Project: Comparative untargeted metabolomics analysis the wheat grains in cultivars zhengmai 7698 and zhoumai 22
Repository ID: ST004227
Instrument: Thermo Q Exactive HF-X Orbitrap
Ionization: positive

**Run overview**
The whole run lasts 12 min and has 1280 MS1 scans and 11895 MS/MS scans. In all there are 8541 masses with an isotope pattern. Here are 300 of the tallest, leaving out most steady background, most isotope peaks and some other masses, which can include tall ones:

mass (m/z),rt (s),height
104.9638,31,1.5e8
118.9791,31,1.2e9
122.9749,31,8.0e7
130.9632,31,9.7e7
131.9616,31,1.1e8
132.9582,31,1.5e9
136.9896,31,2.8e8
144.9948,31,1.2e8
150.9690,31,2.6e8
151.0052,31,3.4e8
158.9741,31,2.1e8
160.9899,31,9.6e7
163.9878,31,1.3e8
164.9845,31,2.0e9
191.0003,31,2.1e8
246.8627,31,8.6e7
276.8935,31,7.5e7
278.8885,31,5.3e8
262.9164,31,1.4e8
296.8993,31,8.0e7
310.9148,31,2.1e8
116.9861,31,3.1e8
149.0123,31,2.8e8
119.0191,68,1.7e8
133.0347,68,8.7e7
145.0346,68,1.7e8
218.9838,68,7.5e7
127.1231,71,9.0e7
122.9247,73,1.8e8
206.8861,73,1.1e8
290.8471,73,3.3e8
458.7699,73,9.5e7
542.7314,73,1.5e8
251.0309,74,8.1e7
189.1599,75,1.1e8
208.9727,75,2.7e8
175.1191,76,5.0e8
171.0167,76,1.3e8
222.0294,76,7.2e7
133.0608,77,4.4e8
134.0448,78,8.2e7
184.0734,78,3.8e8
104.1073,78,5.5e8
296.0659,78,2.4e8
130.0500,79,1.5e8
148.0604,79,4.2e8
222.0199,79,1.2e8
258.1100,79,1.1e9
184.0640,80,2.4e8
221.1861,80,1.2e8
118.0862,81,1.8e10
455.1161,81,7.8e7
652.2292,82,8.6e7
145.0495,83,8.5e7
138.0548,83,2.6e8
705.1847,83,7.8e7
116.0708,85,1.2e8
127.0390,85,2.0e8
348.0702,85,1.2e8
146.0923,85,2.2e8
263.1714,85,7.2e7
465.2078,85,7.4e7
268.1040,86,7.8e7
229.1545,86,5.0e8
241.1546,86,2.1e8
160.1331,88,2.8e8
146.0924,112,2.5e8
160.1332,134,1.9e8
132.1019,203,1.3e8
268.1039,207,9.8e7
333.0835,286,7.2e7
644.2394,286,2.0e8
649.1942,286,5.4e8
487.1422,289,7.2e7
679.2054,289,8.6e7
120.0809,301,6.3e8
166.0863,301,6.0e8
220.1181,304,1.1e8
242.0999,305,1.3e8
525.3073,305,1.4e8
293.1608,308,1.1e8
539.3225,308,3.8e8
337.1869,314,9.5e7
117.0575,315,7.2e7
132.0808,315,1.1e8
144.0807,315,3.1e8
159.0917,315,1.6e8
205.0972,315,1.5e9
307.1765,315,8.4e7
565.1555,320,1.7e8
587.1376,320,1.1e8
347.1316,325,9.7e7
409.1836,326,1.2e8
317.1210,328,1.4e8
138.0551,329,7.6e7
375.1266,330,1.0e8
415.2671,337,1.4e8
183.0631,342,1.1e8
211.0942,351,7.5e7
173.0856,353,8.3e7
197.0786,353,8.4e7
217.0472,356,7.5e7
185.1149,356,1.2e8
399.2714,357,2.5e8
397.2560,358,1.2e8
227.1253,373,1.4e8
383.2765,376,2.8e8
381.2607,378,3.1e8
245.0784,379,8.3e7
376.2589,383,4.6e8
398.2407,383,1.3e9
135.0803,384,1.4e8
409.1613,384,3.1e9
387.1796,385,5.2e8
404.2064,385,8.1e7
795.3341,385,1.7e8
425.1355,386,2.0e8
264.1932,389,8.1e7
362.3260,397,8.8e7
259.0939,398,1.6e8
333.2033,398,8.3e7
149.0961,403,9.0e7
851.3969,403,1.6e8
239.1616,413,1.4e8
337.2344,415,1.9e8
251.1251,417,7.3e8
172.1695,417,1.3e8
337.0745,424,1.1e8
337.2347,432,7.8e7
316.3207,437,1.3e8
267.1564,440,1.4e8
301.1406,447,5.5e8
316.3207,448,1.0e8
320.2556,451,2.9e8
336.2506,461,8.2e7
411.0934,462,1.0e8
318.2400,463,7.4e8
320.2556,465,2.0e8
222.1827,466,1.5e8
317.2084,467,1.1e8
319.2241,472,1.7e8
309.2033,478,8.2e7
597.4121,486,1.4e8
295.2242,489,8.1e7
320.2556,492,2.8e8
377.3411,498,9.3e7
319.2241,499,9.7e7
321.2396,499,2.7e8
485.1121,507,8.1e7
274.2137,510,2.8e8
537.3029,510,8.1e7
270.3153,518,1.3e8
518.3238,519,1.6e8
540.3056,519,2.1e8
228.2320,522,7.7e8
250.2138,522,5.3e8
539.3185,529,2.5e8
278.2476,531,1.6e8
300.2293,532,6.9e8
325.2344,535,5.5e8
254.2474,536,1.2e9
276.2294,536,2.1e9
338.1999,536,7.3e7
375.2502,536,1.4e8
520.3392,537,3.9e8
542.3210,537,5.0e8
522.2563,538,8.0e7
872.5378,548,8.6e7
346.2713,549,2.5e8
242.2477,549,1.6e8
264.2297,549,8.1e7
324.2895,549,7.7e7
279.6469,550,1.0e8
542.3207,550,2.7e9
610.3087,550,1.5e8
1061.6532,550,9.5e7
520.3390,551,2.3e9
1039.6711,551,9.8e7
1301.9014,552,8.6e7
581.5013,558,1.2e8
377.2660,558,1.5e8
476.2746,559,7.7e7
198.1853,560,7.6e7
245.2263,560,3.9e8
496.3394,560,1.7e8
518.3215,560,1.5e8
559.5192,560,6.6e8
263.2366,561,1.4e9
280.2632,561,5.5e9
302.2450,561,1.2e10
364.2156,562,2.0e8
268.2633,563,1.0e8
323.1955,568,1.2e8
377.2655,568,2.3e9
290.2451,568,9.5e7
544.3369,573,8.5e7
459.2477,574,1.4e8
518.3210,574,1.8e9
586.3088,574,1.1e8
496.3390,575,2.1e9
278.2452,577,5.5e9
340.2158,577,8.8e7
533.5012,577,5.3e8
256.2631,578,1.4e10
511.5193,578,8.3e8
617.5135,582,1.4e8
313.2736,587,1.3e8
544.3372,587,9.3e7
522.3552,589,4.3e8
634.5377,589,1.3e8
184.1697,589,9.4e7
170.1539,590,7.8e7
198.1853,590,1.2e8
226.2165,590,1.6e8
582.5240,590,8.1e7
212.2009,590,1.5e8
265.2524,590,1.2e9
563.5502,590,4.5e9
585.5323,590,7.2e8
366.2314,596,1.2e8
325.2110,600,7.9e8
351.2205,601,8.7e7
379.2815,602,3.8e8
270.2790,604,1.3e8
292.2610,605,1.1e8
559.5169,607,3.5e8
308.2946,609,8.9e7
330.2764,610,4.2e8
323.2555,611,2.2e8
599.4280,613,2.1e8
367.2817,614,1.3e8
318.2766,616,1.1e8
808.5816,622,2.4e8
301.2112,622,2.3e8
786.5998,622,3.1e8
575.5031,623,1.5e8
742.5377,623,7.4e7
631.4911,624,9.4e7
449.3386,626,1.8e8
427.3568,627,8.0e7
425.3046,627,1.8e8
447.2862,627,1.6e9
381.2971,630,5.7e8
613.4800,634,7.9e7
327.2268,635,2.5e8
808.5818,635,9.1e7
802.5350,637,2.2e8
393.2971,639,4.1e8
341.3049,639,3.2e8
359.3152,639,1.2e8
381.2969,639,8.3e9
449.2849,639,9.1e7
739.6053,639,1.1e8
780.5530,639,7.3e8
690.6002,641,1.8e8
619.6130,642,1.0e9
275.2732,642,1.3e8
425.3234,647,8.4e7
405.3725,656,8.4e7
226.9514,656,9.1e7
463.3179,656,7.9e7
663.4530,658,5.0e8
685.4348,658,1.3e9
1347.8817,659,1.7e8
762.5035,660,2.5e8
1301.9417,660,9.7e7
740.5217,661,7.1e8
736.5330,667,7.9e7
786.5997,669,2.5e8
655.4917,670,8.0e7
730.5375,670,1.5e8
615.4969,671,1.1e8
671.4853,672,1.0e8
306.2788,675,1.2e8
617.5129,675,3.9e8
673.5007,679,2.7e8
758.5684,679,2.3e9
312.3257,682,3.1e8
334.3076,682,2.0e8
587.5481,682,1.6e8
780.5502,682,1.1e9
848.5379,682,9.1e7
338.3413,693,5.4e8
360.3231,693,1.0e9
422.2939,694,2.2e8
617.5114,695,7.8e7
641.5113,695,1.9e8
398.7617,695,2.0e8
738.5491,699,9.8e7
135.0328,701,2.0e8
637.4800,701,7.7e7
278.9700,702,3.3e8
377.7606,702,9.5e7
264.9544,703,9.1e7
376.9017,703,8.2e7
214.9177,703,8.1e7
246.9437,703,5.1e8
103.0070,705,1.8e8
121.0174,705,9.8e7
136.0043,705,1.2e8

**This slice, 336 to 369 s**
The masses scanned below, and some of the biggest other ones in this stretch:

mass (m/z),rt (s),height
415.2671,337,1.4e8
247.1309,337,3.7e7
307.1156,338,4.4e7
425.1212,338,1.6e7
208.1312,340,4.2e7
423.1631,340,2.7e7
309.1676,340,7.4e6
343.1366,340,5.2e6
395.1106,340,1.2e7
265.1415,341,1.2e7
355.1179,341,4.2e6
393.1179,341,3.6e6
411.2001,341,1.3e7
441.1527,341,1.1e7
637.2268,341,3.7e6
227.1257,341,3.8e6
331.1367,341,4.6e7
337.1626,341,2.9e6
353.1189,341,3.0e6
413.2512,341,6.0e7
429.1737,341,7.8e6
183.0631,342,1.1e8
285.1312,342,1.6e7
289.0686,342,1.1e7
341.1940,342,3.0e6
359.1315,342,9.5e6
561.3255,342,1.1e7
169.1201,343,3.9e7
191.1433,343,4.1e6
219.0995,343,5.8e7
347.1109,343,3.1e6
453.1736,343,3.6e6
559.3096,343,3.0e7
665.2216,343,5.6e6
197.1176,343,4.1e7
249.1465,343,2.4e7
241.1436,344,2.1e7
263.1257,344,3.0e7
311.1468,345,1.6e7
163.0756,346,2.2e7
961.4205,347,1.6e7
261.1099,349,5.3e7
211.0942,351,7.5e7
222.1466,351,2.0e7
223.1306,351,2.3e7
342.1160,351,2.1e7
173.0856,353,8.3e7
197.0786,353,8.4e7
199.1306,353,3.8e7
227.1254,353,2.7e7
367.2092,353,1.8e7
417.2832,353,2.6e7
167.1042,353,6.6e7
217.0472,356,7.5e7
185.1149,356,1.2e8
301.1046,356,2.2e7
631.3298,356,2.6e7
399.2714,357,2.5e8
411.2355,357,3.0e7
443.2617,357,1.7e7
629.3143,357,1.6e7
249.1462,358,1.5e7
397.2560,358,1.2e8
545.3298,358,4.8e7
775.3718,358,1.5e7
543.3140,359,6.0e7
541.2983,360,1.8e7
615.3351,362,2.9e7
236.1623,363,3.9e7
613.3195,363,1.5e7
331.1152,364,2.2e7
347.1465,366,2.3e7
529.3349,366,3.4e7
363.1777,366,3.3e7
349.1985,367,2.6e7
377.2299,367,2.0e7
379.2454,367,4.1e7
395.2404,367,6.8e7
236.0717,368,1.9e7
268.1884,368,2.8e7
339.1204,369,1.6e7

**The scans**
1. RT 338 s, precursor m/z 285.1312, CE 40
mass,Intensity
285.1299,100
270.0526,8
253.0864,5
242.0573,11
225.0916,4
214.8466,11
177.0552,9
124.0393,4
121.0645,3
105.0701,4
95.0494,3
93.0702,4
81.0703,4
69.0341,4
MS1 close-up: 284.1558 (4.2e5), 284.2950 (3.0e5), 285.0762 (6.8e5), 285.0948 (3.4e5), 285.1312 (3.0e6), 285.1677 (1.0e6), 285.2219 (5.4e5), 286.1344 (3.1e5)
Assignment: By mass alone: 105.0701 C8H9+, 95.0494 C6H7O+, 93.0702 C7H9+, 81.0703 C6H9+, 69.0341 C4H5O+. The spectrum may be mixed.

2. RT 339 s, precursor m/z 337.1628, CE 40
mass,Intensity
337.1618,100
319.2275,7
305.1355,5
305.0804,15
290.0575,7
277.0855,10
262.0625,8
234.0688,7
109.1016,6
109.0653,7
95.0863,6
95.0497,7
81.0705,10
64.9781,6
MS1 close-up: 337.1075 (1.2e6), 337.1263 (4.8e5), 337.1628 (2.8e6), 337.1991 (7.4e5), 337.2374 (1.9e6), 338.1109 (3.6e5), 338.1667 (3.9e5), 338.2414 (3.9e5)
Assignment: Best ion formula, uncertain: C16H26NaO6+. This spectrum alone may not be enough to confirm it. (p = 0.75) The spectrum may be mixed.
Assigned peaks:
  337.1618 C16H26NaO6+ (precursor)
  305.1355 C15H22NaO5+ (loss of CH4O)
  109.1016 C8H13+
  109.0653 C7H9O+
  95.0863 C7H11+
  95.0497 C6H7O+
  81.0705 C6H9+

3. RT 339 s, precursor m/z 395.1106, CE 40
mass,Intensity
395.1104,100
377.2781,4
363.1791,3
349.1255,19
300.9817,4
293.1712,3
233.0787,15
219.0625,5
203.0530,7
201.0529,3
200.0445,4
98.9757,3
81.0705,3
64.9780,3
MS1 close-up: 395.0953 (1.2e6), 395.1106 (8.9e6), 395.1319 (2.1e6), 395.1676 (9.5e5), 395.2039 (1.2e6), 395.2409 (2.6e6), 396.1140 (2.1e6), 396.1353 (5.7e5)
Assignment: By mass alone: 81.0705 C6H9+.

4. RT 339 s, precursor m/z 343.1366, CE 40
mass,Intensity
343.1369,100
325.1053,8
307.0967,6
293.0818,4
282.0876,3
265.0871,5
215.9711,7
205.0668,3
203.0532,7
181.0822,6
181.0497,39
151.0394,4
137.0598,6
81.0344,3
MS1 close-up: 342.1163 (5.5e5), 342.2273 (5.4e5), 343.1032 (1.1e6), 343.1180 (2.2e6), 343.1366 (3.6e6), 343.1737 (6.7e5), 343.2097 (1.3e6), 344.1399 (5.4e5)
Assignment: Likely formula C14H24O8 ([M+Na]+, ion C14H24NaO8+). (p = 0.92).
Assigned peaks:
  343.1369 C14H24NaO8+ (precursor)
  203.0532 C6H12NaO6+
  181.0497 C9H9O4+
  151.0394 C8H7O3+
  137.0598 C8H9O2+
  81.0344 C5H5O+

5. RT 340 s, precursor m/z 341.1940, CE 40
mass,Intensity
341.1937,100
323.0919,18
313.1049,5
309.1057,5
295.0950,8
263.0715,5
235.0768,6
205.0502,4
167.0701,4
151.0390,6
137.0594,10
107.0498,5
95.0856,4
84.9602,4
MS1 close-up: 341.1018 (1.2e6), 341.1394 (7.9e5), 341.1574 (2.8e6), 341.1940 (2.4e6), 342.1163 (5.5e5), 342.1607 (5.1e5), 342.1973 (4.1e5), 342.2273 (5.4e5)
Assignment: By mass alone: 107.0498 C7H7O+, 95.0856 C7H11+. The spectrum may be mixed.

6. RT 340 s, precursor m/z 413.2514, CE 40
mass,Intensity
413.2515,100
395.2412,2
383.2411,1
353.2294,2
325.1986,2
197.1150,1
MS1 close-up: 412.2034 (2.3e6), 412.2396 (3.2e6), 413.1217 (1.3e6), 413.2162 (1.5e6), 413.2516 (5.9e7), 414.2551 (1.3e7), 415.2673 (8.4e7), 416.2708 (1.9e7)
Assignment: Likely formula C20H38O7 ([M+Na]+, ion C20H38NaO7+). (p = 0.81).
Assigned peaks:
  413.2515 C20H38NaO7+ (precursor)
  395.2412 C20H36NaO6+ (loss of H2O)
  383.2411 C19H36NaO6+ (loss of CH2O)
  353.2294 C18H34NaO5+ (loss of C2H4O2)
  325.1986 C16H30NaO5+ (loss of C4H8O2)
  197.1150 C9H18NaO3+

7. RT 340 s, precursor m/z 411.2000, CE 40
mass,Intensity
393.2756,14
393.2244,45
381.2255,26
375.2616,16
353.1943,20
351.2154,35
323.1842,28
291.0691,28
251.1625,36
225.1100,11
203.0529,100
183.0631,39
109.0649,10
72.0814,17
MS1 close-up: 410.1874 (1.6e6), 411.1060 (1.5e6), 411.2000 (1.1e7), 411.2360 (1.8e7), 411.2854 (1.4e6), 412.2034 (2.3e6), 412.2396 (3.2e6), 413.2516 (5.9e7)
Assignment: By mass alone: 72.0814 C4H10N+. The spectrum may be mixed.

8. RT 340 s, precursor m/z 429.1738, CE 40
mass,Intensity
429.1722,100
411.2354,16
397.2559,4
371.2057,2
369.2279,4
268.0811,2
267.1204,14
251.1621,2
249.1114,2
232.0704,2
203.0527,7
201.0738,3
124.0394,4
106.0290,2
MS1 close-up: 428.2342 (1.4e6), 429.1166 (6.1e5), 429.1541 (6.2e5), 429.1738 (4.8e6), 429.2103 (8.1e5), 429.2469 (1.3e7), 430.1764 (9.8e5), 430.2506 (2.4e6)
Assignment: Mass differences fit C6H10O5 to 267.1204. The spectrum may be mixed.

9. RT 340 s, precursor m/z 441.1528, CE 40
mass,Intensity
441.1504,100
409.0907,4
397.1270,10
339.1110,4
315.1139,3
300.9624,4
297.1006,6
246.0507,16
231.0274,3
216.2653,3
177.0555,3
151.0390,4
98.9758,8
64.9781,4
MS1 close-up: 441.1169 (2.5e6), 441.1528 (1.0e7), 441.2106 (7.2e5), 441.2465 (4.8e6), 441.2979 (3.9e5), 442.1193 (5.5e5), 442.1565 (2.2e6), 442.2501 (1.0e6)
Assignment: Not annotated.

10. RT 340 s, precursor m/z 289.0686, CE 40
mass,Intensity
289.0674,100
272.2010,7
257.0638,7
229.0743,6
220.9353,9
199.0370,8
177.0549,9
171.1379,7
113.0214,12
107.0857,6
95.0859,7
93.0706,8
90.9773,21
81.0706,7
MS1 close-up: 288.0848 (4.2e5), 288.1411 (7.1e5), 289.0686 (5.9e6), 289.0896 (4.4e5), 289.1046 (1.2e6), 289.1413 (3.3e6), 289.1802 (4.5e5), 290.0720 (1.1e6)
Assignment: Likely formula C13H14O6 ([M+Na]+, ion C13H14NaO6+). (p = 0.81) The spectrum may be mixed.
Assigned peaks:
  289.0674 C13H14NaO6+ (precursor)
  199.0370 C10H8NaO3+ (loss of C3H6O3)
  177.0549 C10H9O3+
  113.0214 C3H6NaO3+
  107.0857 C8H11+
  95.0859 C7H11+
  93.0706 C7H9+
  81.0706 C6H9+

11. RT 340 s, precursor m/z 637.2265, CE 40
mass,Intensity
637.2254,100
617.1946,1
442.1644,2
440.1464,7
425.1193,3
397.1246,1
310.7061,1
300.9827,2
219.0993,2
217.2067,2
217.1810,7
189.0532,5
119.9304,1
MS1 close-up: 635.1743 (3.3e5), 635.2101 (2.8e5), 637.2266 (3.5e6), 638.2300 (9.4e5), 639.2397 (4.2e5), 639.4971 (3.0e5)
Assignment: Best ion formula, uncertain: C32H38NaO12+. (p = 0.51).
Ranked candidates for C32H38O12 [M+Na]+:
  buddlenol C, COc1cc(C(O)C(CO)Oc2c(OC)cc(C3OCC4C(c5cc(OC)c(O)c(OC)c5)OCC34)cc2OC)ccc1O: 17%
  COc1cc(C2OCC3C(c4cc(OC)c(OC(CO)C(O)c5cccc(O)c5OC)c(OC)c4)OCC23)cc(OC)c1O: 10%
  COc1cc(C(O)C(CO)Oc2c(OC)cc(C3OC(c4cc(OC)c(O)c(OC)c4)C4COCC34)cc2OC)ccc1O: 7%
  COc1ccc(C(O)C(CO)Oc2c(OC)cc(C3OCC4C(c5cc(OC)c(O)c(OC)c5)OCC34)cc2OC)cc1O: 6%
  COc1cc(C(O)C(OC)Oc2c(OC)cc(C3OCC4C(c5cc(OC)c(O)c(OC)c5)OCC34)cc2OC)ccc1O: 4%
  something else: 56%
Assigned peaks:
  637.2254 C32H38NaO12+ (precursor)
  442.1644 C24H26O8+•
  219.0993 C11H16NaO3+
  217.1810 C12H25O3+
  189.0532 C9H10NaO3+

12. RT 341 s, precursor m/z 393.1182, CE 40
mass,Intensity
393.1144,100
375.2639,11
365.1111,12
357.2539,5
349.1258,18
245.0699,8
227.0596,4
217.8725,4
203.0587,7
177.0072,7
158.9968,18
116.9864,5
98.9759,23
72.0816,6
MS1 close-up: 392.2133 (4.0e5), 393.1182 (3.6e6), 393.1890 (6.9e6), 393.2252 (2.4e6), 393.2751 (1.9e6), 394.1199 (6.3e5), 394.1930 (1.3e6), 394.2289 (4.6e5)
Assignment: By mass alone: 72.0816 C4H10N+. The spectrum may be mixed.

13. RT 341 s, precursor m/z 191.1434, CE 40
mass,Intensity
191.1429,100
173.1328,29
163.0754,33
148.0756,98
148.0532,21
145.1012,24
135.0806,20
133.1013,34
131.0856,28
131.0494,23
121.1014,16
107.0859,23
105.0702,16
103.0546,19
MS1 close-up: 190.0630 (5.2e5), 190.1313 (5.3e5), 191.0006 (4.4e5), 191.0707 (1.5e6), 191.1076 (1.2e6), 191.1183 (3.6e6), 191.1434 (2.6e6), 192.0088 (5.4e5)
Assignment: Best ion formula, uncertain: C13H19O+. (p = 0.86) The spectrum may be mixed.
Ranked candidates for C13H18O [M+H]+:
  Damascenone, CC=CC(=O)C1=C(C)C=CCC1(C)C: 25%
  4-[(E)-but-2-enylidene]-3,5,5-trimethylcyclohex-2-en-1-one, CC=CC=C1C(C)=CC(=O)CC1(C)C: 16%
  5,5,8a-trimethyl-7,8-dihydro-6H-naphthalen-1-one, CC1(C)CCCC2(C)C(=O)C=CC=C12: 5%
  something else: 54%
Assigned peaks:
  191.1429 C13H19O+ (precursor)
  173.1328 C13H17+ (loss of H2O)
  145.1012 C11H13+ (loss of C2H6O)
  135.0806 C9H11O+ (loss of C4H8)
  133.1013 C10H13+ (loss of C3H6O)
  131.0856 C10H11+ (loss of C3H8O)
  121.1014 C9H13+ (loss of C4H6O)
  107.0859 C8H11+ (loss of C5H8O)
  105.0702 C8H9+ (loss of C5H10O)
  103.0546 C8H7+ (loss of C5H12O)

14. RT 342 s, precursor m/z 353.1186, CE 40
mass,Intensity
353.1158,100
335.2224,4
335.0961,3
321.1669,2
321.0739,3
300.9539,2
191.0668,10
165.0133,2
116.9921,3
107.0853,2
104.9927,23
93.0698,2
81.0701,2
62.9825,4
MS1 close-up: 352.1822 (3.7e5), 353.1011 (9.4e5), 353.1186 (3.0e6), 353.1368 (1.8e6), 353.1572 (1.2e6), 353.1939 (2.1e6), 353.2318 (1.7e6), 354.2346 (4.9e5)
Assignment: Mass differences fit C6H10O5 to 191.0668. By mass alone: 107.0853 C8H11+, 93.0698 C7H9+, 81.0701 C6H9+. The spectrum may be mixed.

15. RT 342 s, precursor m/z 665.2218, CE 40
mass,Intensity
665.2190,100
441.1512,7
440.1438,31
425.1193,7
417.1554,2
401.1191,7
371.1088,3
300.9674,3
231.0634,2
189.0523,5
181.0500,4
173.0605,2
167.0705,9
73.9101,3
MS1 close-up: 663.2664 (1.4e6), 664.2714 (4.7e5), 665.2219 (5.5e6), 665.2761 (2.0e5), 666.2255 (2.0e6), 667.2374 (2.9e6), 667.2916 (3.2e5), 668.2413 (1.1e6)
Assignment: Likely formula C33H38O13 ([M+Na]+, ion C33H38NaO13+). (p = 0.82).
Assigned peaks:
  665.2190 C33H38NaO13+ (precursor)
  441.1512 C22H26NaO8+
  440.1438 C22H25NaO8+•
  417.1554 C22H25O8+
  231.0634 C11H12NaO4+
  189.0523 C9H10NaO3+
  181.0500 C9H9O4+
  173.0605 C11H9O2+
  167.0705 C9H11O3+

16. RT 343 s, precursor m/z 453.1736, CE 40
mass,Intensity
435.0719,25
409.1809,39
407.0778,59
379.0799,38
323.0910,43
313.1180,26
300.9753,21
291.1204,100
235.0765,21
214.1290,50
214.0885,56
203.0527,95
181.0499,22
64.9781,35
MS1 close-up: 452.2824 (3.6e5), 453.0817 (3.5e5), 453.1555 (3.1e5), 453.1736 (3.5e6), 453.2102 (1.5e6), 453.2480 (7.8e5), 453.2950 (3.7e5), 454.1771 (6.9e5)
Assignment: Mass differences fit C6H10O5 to 291.1204. The spectrum may be mixed.

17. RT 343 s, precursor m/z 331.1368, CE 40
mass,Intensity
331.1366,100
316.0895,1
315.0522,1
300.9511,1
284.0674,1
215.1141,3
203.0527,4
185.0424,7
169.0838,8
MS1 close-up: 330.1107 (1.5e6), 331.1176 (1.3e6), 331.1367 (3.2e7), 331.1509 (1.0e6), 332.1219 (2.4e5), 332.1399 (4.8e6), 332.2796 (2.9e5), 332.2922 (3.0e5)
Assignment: Likely formula C13H24O8 ([M+Na]+, ion C13H24NaO8+). (p = 0.98).
Assigned peaks:
  331.1366 C13H24NaO8+ (precursor)
  203.0527 C6H12NaO6+
  185.0424 C6H10NaO5+
  169.0838 C7H14NaO3+

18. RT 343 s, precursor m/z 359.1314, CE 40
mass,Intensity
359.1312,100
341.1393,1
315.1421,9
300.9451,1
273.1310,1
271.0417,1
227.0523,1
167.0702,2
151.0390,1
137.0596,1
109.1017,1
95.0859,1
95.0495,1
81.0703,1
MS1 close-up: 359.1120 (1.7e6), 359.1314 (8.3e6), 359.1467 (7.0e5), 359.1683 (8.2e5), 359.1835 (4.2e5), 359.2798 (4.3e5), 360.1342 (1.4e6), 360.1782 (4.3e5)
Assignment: Likely formula C14H24O9 ([M+Na]+, ion C14H24NaO9+). (p = 0.96).
Assigned peaks:
  359.1312 C14H24NaO9+ (precursor)
  315.1421 C13H24NaO7+ (loss of CO2)
  273.1310 C11H22NaO6+ (loss of C3H2O3)
  227.0523 C8H12NaO6+
  167.0702 C9H11O3+
  151.0390 C8H7O3+
  137.0596 C8H9O2+
  109.1017 C8H13+
  95.0859 C7H11+
  95.0495 C6H7O+
  81.0703 C6H9+

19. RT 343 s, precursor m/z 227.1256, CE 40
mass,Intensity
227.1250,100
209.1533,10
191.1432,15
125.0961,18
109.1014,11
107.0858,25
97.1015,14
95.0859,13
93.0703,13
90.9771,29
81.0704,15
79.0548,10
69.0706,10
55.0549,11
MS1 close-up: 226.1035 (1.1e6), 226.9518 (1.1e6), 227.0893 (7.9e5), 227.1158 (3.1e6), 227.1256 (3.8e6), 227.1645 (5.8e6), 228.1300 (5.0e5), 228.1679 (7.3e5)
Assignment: Likely formula C10H20O4 ([M+Na]+, ion C10H20NaO4+). A better scan would help confirm this. (p = 0.75) The spectrum may be mixed.
Assigned peaks:
  227.1250 C10H20NaO4+ (precursor)
  125.0961 C8H13O+
  109.1014 C8H13+
  107.0858 C8H11+
  97.1015 C7H13+
  95.0859 C7H11+
  93.0703 C7H9+
  81.0704 C6H9+
  79.0548 C6H7+
  69.0706 C5H9+
  55.0549 C4H7+

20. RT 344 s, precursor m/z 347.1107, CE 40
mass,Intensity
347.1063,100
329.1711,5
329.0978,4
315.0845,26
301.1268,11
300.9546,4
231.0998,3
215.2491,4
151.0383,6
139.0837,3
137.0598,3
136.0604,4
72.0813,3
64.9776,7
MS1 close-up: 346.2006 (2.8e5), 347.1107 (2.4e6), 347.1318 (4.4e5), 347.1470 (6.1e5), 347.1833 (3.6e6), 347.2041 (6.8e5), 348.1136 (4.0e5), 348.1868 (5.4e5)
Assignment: Elutes with scan 17, and the two masses fit one molecule, C13H24O8, as [M+Na]+ there and [M+K]+ here. Going by this scan only: Mass differences fit CH4O to 315.0845. By mass alone: 72.0813 C4H10N+. The spectrum may be mixed.

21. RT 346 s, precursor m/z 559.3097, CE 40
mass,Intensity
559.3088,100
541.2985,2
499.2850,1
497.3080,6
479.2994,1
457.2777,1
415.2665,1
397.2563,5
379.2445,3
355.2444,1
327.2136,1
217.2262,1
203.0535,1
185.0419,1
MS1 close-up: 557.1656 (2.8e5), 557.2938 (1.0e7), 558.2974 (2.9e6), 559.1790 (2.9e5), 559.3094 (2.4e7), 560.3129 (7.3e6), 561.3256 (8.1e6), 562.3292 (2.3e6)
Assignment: Best ion formula, uncertain: C26H48NaO11+. (p = 0.51).
Assigned peaks:
  559.3088 C26H48NaO11+ (precursor)
  541.2985 C26H46NaO10+ (loss of H2O)
  497.3080 C25H46NaO8+ (loss of CH2O3)
  479.2994 C25H44NaO7+ (loss of CH4O4)
  457.2777 C22H42NaO8+
  415.2665 C20H40NaO7+
  397.2563 C20H38NaO6+
  379.2445 C20H36NaO5+
  327.2136 C16H32NaO5+
  203.0535 C6H12NaO6+
  185.0419 C6H10NaO5+

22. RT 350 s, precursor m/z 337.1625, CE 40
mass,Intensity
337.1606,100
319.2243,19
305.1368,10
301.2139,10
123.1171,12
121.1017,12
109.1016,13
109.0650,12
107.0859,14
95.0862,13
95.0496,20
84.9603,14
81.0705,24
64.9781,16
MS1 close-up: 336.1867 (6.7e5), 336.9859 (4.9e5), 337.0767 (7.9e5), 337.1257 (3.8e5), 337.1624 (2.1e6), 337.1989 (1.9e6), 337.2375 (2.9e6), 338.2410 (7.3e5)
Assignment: Mass differences fit CH4O to 305.1368. By mass alone: 123.1171 C9H15+, 121.1017 C9H13+, 109.1016 C8H13+, 109.0650 C7H9O+, 107.0859 C8H11+, 95.0862 C7H11+, 95.0496 C6H7O+, 81.0705 C6H9+. The spectrum may be mixed.

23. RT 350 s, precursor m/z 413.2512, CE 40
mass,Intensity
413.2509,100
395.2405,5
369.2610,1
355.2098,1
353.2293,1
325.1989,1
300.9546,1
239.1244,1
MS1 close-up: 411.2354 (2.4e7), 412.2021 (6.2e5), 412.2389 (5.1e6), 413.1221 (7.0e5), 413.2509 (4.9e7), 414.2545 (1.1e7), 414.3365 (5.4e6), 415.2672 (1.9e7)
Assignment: Likely formula C20H38O7 ([M+Na]+, ion C20H38NaO7+). (p = 0.79).
Assigned peaks:
  413.2509 C20H38NaO7+ (precursor)
  395.2405 C20H36NaO6+ (loss of H2O)
  369.2610 C19H38NaO5+ (loss of CO2)
  355.2098 C17H32NaO6+ (loss of C3H6O)
  353.2293 C18H34NaO5+ (loss of C2H4O2)
  325.1989 C16H30NaO5+ (loss of C4H8O2)

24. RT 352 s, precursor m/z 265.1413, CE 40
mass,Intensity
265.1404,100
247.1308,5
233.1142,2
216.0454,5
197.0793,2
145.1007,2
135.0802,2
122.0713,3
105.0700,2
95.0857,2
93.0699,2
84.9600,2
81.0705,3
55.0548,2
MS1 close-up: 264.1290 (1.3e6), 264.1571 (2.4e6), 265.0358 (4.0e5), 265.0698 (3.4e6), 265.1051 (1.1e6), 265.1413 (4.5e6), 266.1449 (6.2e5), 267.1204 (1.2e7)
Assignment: Likely formula C13H22O4 ([M+Na]+, ion C13H22NaO4+). (p = 0.92) The spectrum may be mixed.
Assigned peaks:
  265.1404 C13H22NaO4+ (precursor)
  247.1308 C13H20NaO3+ (loss of H2O)
  233.1142 C12H18NaO3+ (loss of CH4O)
  197.0793 C8H14NaO4+ (loss of C5H8)
  145.1007 C11H13+
  135.0802 C9H11O+
  105.0700 C8H9+
  95.0857 C7H11+
  93.0699 C7H9+
  81.0705 C6H9+
  55.0548 C4H7+

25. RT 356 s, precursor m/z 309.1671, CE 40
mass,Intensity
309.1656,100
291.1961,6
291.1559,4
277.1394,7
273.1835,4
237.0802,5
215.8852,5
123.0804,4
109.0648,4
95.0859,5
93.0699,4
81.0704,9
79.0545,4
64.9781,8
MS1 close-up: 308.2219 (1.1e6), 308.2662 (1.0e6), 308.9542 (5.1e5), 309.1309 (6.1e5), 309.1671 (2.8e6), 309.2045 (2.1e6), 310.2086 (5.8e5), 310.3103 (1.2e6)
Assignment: By mass alone: 95.0859 C7H11+, 93.0699 C7H9+, 81.0704 C6H9+, 79.0545 C6H7+. The spectrum may be mixed.

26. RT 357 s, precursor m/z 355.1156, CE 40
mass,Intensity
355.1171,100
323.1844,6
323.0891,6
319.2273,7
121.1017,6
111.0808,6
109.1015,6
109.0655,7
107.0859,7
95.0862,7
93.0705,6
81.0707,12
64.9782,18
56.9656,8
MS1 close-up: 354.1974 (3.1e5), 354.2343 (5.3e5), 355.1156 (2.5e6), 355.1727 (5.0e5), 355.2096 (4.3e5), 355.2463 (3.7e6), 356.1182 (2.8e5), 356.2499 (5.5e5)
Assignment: Likely formula C18H20O6 ([M+Na]+, ion C18H20NaO6+). (p = 0.80) The spectrum may be mixed.
Assigned peaks:
  355.1171 C18H20NaO6+ (precursor)
  323.0891 C17H16NaO5+ (loss of CH4O)
  121.1017 C9H13+
  111.0808 C7H11O+
  109.1015 C8H13+
  109.0655 C7H9O+
  107.0859 C8H11+
  95.0862 C7H11+
  93.0705 C7H9+
  81.0707 C6H9+

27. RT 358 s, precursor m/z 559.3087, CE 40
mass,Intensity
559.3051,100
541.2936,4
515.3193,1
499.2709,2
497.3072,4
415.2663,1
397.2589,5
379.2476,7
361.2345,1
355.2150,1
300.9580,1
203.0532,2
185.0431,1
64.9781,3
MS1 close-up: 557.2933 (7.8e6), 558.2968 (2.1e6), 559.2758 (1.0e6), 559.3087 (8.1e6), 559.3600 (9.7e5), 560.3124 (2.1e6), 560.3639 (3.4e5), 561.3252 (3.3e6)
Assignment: Mass differences fit CO2 to 515.3193, C6H12O6 to 379.2476.

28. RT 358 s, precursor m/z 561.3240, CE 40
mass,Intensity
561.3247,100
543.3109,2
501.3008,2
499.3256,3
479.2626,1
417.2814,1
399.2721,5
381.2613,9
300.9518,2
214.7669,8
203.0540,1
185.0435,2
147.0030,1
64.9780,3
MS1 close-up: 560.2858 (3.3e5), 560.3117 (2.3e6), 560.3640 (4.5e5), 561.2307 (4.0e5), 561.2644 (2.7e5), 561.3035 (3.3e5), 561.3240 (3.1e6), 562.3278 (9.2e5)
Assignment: Best ion formula, uncertain: C26H50NaO11+. Another ion of the same compound would help confirm this. (p = 0.68).
Assigned peaks:
  561.3247 C26H50NaO11+ (precursor)
  499.3256 C25H48NaO8+ (loss of CH2O3)
  417.2814 C20H42NaO7+
  399.2721 C20H40NaO6+
  381.2613 C20H38NaO5+
  203.0540 C6H12NaO6+
  185.0435 C6H10NaO5+

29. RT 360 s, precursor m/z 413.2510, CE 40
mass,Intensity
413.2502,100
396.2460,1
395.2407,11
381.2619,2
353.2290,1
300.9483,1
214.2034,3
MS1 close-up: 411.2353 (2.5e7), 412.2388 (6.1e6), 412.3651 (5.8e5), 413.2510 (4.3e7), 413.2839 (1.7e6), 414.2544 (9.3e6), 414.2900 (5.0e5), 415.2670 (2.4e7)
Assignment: Likely formula C20H38O7 ([M+Na]+, ion C20H38NaO7+). (p = 0.95).
Assigned peaks:
  413.2502 C20H38NaO7+ (precursor)
  395.2407 C20H36NaO6+ (loss of H2O)
  353.2290 C18H34NaO5+ (loss of C2H4O2)

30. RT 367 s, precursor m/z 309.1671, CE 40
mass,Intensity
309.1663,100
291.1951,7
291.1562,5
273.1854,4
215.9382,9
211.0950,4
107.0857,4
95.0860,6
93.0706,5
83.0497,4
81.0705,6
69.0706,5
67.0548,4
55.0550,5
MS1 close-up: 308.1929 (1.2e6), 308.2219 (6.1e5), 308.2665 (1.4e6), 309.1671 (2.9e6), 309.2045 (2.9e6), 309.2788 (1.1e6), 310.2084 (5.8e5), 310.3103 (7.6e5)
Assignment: Likely formula C15H26O5 ([M+Na]+, ion C15H26NaO5+). A better scan would help confirm this. (p = 0.75) The spectrum may be mixed.
Assigned peaks:
  309.1663 C15H26NaO5+ (precursor)
  291.1562 C15H24NaO4+ (loss of H2O)
  211.0950 C9H16NaO4+ (loss of C6H10O)
  107.0857 C8H11+
  95.0860 C7H11+
  93.0706 C7H9+
  83.0497 C5H7O+
  81.0705 C6H9+
  69.0706 C5H9+
  67.0548 C5H7+
  55.0550 C4H7+

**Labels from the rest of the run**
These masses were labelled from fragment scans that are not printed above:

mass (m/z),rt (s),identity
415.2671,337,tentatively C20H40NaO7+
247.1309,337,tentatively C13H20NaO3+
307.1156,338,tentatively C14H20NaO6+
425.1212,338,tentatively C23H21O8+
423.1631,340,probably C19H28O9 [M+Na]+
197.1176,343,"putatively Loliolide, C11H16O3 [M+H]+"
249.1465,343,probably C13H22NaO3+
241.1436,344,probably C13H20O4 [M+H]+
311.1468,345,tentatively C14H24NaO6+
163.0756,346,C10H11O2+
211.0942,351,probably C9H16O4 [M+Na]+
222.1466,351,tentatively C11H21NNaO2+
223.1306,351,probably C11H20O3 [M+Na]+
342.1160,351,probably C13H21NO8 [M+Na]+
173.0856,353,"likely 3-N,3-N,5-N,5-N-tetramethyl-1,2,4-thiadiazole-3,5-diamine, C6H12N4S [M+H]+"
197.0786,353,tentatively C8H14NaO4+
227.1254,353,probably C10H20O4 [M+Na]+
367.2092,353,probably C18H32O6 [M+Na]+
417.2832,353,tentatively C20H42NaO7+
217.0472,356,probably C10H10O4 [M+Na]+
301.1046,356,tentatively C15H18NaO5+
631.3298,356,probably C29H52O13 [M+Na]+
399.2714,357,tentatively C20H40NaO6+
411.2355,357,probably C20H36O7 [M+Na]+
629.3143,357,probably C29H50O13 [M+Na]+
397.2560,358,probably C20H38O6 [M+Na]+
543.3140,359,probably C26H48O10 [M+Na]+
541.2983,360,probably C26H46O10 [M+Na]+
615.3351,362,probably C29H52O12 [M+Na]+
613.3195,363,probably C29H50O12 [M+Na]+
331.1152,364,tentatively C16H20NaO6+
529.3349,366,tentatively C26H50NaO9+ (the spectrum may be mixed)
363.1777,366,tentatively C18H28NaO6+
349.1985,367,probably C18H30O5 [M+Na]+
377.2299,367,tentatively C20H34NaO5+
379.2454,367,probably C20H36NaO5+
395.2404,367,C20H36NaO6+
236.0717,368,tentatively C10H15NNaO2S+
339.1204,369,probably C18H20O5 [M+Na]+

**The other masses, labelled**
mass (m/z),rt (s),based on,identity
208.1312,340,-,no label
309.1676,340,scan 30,probably C15H26O5 [M+Na]+ (the spectrum may be mixed)
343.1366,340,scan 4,probably C14H24O8 [M+Na]+
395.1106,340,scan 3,no label
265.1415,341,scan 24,probably C13H22O4 [M+Na]+ (the spectrum may be mixed)
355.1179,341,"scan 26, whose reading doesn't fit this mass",no label
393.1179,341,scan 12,no label
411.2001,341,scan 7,no label
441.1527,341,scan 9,no label
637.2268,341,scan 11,tentatively C32H38NaO12+
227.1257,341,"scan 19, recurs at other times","probably C10H20O4 [M+Na]+ (the spectrum may be mixed) (perhaps background, or a peak's tail)"
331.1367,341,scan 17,probably C13H24O8 [M+Na]+
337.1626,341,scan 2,tentatively C16H26NaO6+ (the spectrum may be mixed)
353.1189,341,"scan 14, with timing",probably [M+2Na-H]+ of the molecule that gives 331.1367 (C13H24O8)
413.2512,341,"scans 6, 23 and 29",probably C20H38O7 [M+Na]+
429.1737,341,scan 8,no label
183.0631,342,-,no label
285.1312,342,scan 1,no label
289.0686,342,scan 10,probably C13H14O6 [M+Na]+ (the spectrum may be mixed)
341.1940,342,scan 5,no label
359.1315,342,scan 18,probably C14H24O9 [M+Na]+
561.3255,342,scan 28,tentatively C26H50NaO11+
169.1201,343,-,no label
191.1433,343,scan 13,tentatively C13H19O+ (the spectrum may be mixed)
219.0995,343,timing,probably [M+Na]+ of the molecule that gives 197.1176 (putatively Loliolide)
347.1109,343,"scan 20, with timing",probably [M+K]+ of the molecule that gives 331.1367 (C13H24O8)
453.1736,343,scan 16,no label
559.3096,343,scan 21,tentatively C26H48NaO11+
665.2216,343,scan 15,probably C33H38O13 [M+Na]+
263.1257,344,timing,probably [M+Na]+ of the molecule that gives 241.1436 (C13H20O4)
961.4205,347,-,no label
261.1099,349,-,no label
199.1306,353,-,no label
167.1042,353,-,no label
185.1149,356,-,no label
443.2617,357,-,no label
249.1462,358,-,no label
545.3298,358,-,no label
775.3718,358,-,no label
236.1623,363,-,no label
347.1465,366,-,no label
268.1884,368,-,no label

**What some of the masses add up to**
- At 341 s, 3 masses probably come from one molecule, C13H24O8: 331.1367 [M+Na]+, 347.1109 [M+K]+ and 353.1189 [M+2Na-H]+.
- At 343 s, 2 masses probably come from one molecule, putatively Loliolide (C11H16O3): 197.1176 [M+H]+ and 219.0995 [M+Na]+.
- At 344 s, 2 masses probably come from one molecule, C13H20O4: 241.1436 [M+H]+ and 263.1257 [M+Na]+.